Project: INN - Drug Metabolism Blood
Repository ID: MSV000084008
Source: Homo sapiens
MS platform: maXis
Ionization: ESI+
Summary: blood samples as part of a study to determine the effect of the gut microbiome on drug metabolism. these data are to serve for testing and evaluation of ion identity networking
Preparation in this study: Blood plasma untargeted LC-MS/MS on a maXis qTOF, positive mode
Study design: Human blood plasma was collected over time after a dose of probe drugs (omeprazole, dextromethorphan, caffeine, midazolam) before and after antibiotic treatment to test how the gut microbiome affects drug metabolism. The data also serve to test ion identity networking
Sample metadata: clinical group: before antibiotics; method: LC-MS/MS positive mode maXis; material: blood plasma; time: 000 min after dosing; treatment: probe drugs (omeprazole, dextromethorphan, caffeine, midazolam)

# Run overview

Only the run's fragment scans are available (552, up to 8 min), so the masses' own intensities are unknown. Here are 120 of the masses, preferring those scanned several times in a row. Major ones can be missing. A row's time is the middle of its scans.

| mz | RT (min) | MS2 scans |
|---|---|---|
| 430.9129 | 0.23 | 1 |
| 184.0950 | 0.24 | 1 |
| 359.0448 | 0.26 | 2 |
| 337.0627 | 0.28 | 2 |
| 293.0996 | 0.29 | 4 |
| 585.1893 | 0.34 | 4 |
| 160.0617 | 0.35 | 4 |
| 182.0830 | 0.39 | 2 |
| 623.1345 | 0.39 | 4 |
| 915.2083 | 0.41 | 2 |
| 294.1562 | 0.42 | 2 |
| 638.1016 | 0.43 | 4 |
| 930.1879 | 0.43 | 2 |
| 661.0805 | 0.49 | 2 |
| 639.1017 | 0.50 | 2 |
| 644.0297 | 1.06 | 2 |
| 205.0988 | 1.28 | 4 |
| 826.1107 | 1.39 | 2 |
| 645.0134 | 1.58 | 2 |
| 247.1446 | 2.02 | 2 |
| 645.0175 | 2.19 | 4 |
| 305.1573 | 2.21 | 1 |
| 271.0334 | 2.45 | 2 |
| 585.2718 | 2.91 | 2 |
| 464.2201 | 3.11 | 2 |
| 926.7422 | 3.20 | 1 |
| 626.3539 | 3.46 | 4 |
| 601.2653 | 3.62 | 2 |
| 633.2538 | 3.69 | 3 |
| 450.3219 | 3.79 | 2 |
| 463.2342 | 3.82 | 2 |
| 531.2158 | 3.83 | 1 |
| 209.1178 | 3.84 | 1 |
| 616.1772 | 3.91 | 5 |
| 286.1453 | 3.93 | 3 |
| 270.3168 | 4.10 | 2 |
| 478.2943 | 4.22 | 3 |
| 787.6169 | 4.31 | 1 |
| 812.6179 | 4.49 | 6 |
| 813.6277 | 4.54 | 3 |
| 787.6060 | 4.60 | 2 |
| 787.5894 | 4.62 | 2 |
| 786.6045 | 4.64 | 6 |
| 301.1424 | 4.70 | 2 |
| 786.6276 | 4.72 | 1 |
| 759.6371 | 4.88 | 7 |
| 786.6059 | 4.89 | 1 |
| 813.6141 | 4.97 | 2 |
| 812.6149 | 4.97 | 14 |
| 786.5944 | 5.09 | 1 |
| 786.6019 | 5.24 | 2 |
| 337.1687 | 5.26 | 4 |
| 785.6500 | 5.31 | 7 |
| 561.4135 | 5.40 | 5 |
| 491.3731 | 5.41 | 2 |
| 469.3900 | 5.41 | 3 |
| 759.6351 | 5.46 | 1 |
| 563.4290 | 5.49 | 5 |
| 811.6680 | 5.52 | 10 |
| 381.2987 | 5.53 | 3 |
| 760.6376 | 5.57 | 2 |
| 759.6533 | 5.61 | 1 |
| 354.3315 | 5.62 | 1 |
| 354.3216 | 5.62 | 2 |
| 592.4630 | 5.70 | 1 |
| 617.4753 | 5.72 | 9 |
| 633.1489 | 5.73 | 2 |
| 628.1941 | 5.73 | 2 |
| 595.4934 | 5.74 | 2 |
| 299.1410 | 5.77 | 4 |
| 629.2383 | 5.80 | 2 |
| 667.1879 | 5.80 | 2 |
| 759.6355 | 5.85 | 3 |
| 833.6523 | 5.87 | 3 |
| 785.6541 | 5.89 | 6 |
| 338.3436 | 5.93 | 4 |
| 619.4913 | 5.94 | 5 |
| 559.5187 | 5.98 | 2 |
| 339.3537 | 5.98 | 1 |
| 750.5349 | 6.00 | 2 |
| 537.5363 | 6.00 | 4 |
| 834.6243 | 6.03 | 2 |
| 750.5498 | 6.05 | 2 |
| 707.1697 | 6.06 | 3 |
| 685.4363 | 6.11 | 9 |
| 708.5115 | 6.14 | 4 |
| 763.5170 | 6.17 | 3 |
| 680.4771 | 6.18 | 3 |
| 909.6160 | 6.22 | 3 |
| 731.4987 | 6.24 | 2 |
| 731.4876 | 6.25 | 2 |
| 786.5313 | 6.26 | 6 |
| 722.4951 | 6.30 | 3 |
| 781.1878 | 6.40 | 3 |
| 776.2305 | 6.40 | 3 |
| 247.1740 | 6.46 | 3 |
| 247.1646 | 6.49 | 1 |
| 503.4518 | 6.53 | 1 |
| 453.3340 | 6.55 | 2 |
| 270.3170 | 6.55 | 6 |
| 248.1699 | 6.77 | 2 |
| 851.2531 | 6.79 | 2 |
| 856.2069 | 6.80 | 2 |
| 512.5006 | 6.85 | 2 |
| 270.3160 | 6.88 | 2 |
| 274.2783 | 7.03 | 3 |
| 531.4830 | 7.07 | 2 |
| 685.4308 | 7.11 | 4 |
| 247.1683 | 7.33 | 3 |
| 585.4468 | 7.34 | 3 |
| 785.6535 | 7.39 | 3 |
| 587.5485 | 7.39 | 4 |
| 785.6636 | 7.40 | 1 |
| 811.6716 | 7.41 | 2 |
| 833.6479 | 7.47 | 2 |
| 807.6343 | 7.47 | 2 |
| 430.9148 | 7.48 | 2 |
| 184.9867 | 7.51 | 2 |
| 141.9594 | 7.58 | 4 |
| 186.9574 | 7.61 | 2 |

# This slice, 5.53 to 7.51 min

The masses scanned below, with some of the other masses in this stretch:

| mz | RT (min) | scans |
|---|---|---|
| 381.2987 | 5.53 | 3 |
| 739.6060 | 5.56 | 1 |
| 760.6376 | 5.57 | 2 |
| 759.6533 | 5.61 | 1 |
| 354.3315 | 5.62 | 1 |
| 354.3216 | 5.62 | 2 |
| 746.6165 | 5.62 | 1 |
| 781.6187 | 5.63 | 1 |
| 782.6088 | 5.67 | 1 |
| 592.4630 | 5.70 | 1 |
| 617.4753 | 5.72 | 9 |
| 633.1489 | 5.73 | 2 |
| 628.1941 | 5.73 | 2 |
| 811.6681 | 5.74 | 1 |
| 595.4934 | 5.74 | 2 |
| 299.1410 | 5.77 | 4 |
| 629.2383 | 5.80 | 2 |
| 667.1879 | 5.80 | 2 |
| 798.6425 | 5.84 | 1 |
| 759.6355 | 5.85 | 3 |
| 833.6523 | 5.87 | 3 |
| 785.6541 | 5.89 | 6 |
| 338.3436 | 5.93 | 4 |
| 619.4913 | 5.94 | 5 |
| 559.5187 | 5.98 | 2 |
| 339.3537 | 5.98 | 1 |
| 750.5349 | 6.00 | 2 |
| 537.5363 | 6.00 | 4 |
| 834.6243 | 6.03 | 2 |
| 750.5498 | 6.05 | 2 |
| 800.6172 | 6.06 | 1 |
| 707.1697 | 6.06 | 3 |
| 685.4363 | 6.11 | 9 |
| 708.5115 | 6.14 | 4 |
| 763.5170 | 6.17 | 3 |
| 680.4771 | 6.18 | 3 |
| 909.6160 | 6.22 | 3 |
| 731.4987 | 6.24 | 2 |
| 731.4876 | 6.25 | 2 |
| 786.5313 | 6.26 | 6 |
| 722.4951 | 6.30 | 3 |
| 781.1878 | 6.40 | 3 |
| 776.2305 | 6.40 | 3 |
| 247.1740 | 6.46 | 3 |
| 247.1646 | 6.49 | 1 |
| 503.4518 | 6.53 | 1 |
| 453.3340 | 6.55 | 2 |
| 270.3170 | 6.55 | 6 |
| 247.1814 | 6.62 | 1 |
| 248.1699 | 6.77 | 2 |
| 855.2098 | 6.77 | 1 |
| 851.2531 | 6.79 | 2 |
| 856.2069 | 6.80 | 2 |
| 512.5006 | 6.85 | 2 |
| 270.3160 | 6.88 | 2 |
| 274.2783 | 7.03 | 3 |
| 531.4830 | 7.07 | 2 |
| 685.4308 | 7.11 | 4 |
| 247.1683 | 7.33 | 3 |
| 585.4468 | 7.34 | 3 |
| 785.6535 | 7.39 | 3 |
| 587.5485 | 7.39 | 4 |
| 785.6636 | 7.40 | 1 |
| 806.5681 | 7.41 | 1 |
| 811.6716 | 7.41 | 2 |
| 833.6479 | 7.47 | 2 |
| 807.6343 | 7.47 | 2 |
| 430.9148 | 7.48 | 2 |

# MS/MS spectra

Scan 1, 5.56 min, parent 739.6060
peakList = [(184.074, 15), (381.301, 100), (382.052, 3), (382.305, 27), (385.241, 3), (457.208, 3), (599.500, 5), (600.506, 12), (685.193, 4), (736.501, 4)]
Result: Ion formula C42H84NaO8+; adduct and structure open. Confidence 0.96.

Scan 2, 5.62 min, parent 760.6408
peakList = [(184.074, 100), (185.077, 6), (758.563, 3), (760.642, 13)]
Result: [M+H]+ of SM 38:1;O2, C43H87N2O6P. The selected precursor is its M+1 isotope peak. Confidence 0.91.

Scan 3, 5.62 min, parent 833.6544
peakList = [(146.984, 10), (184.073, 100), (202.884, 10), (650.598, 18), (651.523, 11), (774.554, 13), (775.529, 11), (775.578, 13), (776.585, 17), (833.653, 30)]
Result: Ion formula C47H91N2NaO6P+; adduct and structure open. Confidence 0.98. Class: Sphingolipids. Another ion of the same compound would help confirm this.
Peak formulas, by exact mass:
146.984 = C4H4O4P+
775.578 = C43H81N2NaO6P+ (loss of C4H10)
776.585 = C44H84NNaO6P+ (loss of C3H7N)
833.653 = C47H91N2NaO6P+ (precursor)

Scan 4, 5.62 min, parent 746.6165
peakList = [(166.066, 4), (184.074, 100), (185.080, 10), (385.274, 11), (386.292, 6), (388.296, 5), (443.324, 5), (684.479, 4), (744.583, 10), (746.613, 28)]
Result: Tentative composition C41H85N3O6P+. Confidence 0.58.

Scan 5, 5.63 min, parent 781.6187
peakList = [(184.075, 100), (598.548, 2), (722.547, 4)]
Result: Ion formula C43H87N2NaO6P+; adduct and structure open. Confidence 0.96. Class: Sphingolipids.
Peak formulas, by exact mass:
722.547 = C40H78NNaO6P+ (loss of C3H9N)

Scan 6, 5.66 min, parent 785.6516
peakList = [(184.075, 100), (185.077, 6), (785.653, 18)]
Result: Ion formula C45H90N2O6P+; adduct and structure open. Confidence 0.99.

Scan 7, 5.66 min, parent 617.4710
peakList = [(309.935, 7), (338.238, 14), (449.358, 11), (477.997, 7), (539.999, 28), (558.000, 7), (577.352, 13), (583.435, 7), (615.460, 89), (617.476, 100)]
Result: Tentative composition C36H66NaO6+. This scan alone may not settle the call.

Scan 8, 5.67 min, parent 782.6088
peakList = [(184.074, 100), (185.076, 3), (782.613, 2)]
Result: Tentative composition C45H85NO7P+. Confidence 0.85.

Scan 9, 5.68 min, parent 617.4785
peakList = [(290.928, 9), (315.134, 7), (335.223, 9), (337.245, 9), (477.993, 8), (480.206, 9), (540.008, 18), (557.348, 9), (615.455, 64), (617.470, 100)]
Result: Tentative composition C36H66NaO6+. This scan alone may not settle the call.

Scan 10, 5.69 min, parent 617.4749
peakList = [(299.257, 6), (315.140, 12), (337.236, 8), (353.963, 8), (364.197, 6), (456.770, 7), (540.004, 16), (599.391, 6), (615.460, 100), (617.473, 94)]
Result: Tentative composition C36H66NaO6+. This scan alone may not settle the call.

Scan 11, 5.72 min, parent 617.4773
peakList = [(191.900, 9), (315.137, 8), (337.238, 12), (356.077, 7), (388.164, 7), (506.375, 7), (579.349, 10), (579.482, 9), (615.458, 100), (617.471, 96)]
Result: Tentative composition C36H66NaO6+. This scan alone may not settle the call.

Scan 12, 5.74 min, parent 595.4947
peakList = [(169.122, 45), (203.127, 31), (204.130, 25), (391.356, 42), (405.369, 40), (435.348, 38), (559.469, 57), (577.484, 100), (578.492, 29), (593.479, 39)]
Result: Tentative composition C36H67O6+. Confidence 0.55.
Peak formulas, by exact mass:
169.122 = C10H17O2+
203.127 = C10H19O4+
391.356 = C26H47O2+
405.369 = C27H49O2+ (loss of C9H18O4)
435.348 = C27H47O4+ (loss of C9H20O2)
559.469 = C36H63O4+ (loss of 2 H2O)
577.484 = C36H65O5+ (loss of H2O)

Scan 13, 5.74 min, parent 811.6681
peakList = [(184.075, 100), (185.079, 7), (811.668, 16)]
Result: Level 3: SM 42:3;O2 | C47H91N2O6P | [M+H]+.

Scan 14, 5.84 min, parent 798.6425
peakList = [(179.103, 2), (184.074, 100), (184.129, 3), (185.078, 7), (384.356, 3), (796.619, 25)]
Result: Lipid: PC O-38:3 (C46H88NO7P, [M+H]+).

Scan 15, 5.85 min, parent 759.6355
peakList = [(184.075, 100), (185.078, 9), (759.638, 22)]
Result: [M+H]+ of SM 38:1;O2, C43H87N2O6P. Confidence 0.92.

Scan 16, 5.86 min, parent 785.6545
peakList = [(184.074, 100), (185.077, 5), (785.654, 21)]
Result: [M+H]+ of SM 40:2;O2, C45H89N2O6P. Confidence 0.92.

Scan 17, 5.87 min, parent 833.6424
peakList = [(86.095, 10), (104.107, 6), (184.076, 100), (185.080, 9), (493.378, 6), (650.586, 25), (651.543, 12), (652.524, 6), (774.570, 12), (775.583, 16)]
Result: Tentative composition C47H91N2NaO6P+. Another ion of the same compound would help confirm this. Confidence 0.76.
Peak formulas, by exact mass:
86.095 = C5H12N+
104.107 = C5H14NO+
184.076 = C12H10NO+
774.570 = C44H82NNaO6P+ (loss of C3H9N)

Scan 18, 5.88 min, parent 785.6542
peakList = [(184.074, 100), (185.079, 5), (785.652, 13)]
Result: sphingomyelin; SM 40:2;O2; C45H89N2O6P; [M+H]+.

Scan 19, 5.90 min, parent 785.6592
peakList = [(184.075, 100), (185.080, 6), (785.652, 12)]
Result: [M+H]+ of SM 40:2;O2, C45H89N2O6P. Confidence 0.92.

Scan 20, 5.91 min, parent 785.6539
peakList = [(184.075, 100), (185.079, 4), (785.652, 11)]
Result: [M+H]+ of SM 40:2;O2, C45H89N2O6P (rule-based lipid annotation).

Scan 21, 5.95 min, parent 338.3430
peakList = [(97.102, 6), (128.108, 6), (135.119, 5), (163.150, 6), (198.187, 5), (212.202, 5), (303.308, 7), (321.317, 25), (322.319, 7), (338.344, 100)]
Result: Lipid FA 22:1 amide (C22H43NO, [M+H]+), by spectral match.
Peak formulas, by exact mass:
97.102 = C7H13+
128.108 = C7H14NO+
135.119 = C10H15+
163.150 = C12H19+
198.187 = C12H24NO+ (loss of C10H20)
212.202 = C13H26NO+ (loss of C9H18)
303.308 = C22H39+ (loss of H2O + NH3)
321.317 = C22H41O+ (loss of NH3)
338.344 = C22H44NO+ (precursor)

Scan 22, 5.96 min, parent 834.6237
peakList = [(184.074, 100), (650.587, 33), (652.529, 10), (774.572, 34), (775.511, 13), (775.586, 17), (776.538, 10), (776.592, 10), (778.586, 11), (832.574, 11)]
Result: Tentative composition C47H90KNO6P+. Another ion of the same compound would help confirm this. Confidence 0.64.
Peak formulas, by exact mass:
775.586 = C45H85KO5P+ (loss of C2H5NO)
776.538 = C43H80KNO6P+ (loss of C4H10)
778.586 = C44H86KNO5P+ (loss of C3H4O)

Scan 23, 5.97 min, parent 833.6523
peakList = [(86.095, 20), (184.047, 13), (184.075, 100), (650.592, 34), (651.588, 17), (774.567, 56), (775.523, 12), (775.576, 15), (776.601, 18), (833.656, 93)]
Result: Tentatively the lipid SM 44:5;O3 (C49H91N2O7P, [M+H-H2O]+). Confidence 0.64.
Peak formulas, by exact mass:
86.095 = C5H12N+
775.576 = C45H80N2O6P+ (loss of C4H10)
776.601 = C46H83NO6P+ (loss of C3H7N)
833.656 = C49H90N2O6P+ (precursor)

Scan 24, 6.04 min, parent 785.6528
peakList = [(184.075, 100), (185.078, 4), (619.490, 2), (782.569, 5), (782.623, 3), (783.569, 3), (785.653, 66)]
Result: Lipid: SM 40:2;O2 (C45H89N2O6P, [M+H]+).

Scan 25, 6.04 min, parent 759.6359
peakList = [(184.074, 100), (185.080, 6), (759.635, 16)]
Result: Lipid: SM 38:1;O2 (C43H87N2O6P, [M+H]+).

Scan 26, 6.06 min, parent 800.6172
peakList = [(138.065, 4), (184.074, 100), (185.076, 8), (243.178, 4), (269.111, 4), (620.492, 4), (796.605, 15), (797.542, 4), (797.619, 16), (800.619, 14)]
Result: Ion formula C45H87NO8P+; adduct and structure open. Confidence 1.00. Class: Glycerophospholipids.

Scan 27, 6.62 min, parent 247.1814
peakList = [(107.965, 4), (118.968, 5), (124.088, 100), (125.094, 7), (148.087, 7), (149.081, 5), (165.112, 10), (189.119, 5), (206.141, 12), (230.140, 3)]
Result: Level 3: C15H22N2O | [M+H]+ | c1ccccc1C=CCNCCCCNC(C)=O or isomer

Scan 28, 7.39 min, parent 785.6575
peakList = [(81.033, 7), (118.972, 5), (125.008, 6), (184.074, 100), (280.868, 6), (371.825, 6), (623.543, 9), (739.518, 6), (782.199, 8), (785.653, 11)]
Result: Level 3: SM 40:2;O2 | C45H89N2O6P | [M+H]+.
Peak formulas, by exact mass:
81.033 = C5H5O+
785.653 = C45H90N2O6P+ (precursor)

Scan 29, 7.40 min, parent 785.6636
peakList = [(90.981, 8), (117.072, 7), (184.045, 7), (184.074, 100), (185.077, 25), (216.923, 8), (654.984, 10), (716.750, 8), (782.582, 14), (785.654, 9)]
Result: Tentatively the lipid SM 40:2;O2 (C45H89N2O6P, [M+H]+). This scan alone may not settle the call. Confidence 0.68.
Peak formulas, by exact mass:
117.072 = C9H9+
785.654 = C45H90N2O6P+ (precursor)

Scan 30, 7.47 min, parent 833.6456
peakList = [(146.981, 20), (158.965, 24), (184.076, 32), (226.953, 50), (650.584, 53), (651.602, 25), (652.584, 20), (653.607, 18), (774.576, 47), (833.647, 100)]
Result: Tentative composition C47H91N2NaO6P+. Another ion of the same compound would help confirm this.

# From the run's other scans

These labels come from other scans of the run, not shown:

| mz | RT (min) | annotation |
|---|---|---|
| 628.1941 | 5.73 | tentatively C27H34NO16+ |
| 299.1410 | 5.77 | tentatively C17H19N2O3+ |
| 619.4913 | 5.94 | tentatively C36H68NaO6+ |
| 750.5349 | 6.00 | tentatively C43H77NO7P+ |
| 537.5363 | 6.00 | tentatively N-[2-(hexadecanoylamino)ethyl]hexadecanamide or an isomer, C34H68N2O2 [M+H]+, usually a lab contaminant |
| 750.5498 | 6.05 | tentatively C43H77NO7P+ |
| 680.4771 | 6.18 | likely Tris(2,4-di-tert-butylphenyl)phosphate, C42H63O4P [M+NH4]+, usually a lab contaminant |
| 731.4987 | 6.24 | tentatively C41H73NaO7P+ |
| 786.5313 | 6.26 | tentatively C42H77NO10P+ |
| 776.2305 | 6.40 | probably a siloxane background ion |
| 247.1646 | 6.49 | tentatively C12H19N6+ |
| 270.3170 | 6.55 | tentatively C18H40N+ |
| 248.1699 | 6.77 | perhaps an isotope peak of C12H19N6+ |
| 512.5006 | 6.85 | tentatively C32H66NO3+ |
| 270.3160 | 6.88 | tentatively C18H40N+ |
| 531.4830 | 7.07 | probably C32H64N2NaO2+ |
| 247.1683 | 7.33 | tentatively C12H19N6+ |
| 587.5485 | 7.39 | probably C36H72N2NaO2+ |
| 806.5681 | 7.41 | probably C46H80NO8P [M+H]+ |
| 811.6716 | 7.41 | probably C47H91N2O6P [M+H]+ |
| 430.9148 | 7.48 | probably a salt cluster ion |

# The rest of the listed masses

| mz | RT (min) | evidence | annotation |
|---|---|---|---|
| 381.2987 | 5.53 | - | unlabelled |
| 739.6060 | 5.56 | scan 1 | C42H84NaO8+ |
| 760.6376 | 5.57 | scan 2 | perhaps an isotope peak of C43H88N2O6P+ |
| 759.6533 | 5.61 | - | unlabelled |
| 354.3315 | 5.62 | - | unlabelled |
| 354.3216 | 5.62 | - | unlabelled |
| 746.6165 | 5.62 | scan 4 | tentatively C41H85N3O6P+ |
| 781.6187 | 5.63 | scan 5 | C43H87N2NaO6P+ |
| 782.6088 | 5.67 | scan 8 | tentatively C45H85NO7P+ |
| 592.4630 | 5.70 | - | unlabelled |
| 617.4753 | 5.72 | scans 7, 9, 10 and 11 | tentatively C36H66NaO6+ |
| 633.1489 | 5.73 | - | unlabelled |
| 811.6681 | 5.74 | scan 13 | SM 42:3;O2, C47H91N2O6P [M+H]+ |
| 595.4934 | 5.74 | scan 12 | tentatively C36H67O6+ |
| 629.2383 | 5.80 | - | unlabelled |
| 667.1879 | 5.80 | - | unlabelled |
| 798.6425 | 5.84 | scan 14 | PC O-38:3, C46H88NO7P [M+H]+ |
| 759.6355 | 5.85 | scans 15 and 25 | SM 38:1;O2, C43H87N2O6P [M+H]+ |
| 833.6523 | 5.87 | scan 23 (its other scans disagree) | tentatively SM 44:5;O3, C49H91N2O7P [M+H-H2O]+ |
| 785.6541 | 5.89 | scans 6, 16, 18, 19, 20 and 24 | SM 40:2;O2, C45H89N2O6P [M+H]+ |
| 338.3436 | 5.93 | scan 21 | putatively FA 22:1 amide, C22H43NO [M+H]+, usually a lab contaminant |
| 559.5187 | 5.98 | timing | probably [M+Na]+ of the molecule that gives 537.5363 (tentatively N-[2-(hexadecanoylamino)ethyl]hexadecanamide or an isomer), usually a lab contaminant |
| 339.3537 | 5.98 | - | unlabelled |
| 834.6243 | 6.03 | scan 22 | tentatively C47H90KNO6P+ |
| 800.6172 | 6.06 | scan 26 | C45H87NO8P+ |
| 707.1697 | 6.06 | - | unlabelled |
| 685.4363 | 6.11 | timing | probably [M+Na]+ of the molecule that gives 680.4771 (likely Tris(2,4-di-tert-butylphenyl)phosphate), usually a lab contaminant |
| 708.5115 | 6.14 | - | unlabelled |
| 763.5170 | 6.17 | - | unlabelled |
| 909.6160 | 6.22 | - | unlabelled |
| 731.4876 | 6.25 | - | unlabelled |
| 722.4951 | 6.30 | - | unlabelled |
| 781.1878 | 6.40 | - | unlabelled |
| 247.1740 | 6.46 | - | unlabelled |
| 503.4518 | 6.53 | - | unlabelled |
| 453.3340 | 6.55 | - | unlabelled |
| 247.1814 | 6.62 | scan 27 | tentatively CC(=O)NCCCCNCC=Cc1ccccc1 or an isomer, C15H22N2O [M+H]+ |
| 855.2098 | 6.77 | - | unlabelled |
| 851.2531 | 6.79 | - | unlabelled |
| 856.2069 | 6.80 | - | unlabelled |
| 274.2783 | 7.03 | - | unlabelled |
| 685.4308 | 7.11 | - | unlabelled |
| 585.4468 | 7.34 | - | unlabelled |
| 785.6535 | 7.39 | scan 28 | SM 40:2;O2, C45H89N2O6P [M+H]+ |
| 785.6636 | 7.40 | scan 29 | tentatively SM 40:2;O2, C45H89N2O6P [M+H]+ |
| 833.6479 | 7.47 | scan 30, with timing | probably [M+Na]+ of the molecule that gives 811.6716 (C47H91N2O6P) |
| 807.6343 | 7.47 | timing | probably [M+Na]+ of the molecule that gives 785.6535 (SM 40:2;O2) |

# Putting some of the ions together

- At 6.00 min, 2 masses probably come from one molecule, tentatively N-[2-(hexadecanoylamino)ethyl]hexadecanamide or an isomer (C34H68N2O2), usually a lab contaminant: 537.5363 [M+H]+ and 559.5187 [M+Na]+.
- At 6.18 min, 2 masses probably come from one molecule, likely Tris(2,4-di-tert-butylphenyl)phosphate (C42H63O4P), usually a lab contaminant: 680.4771 [M+NH4]+ and 685.4363 [M+Na]+.
- At 7.39 min, 2 masses probably come from one molecule, SM 40:2;O2 (C45H89N2O6P): 785.6535 [M+H]+ and 807.6343 [M+Na]+.
- At 7.41 min, 2 masses probably come from one molecule, C47H91N2O6P: 811.6716 [M+H]+ and 833.6479 [M+Na]+.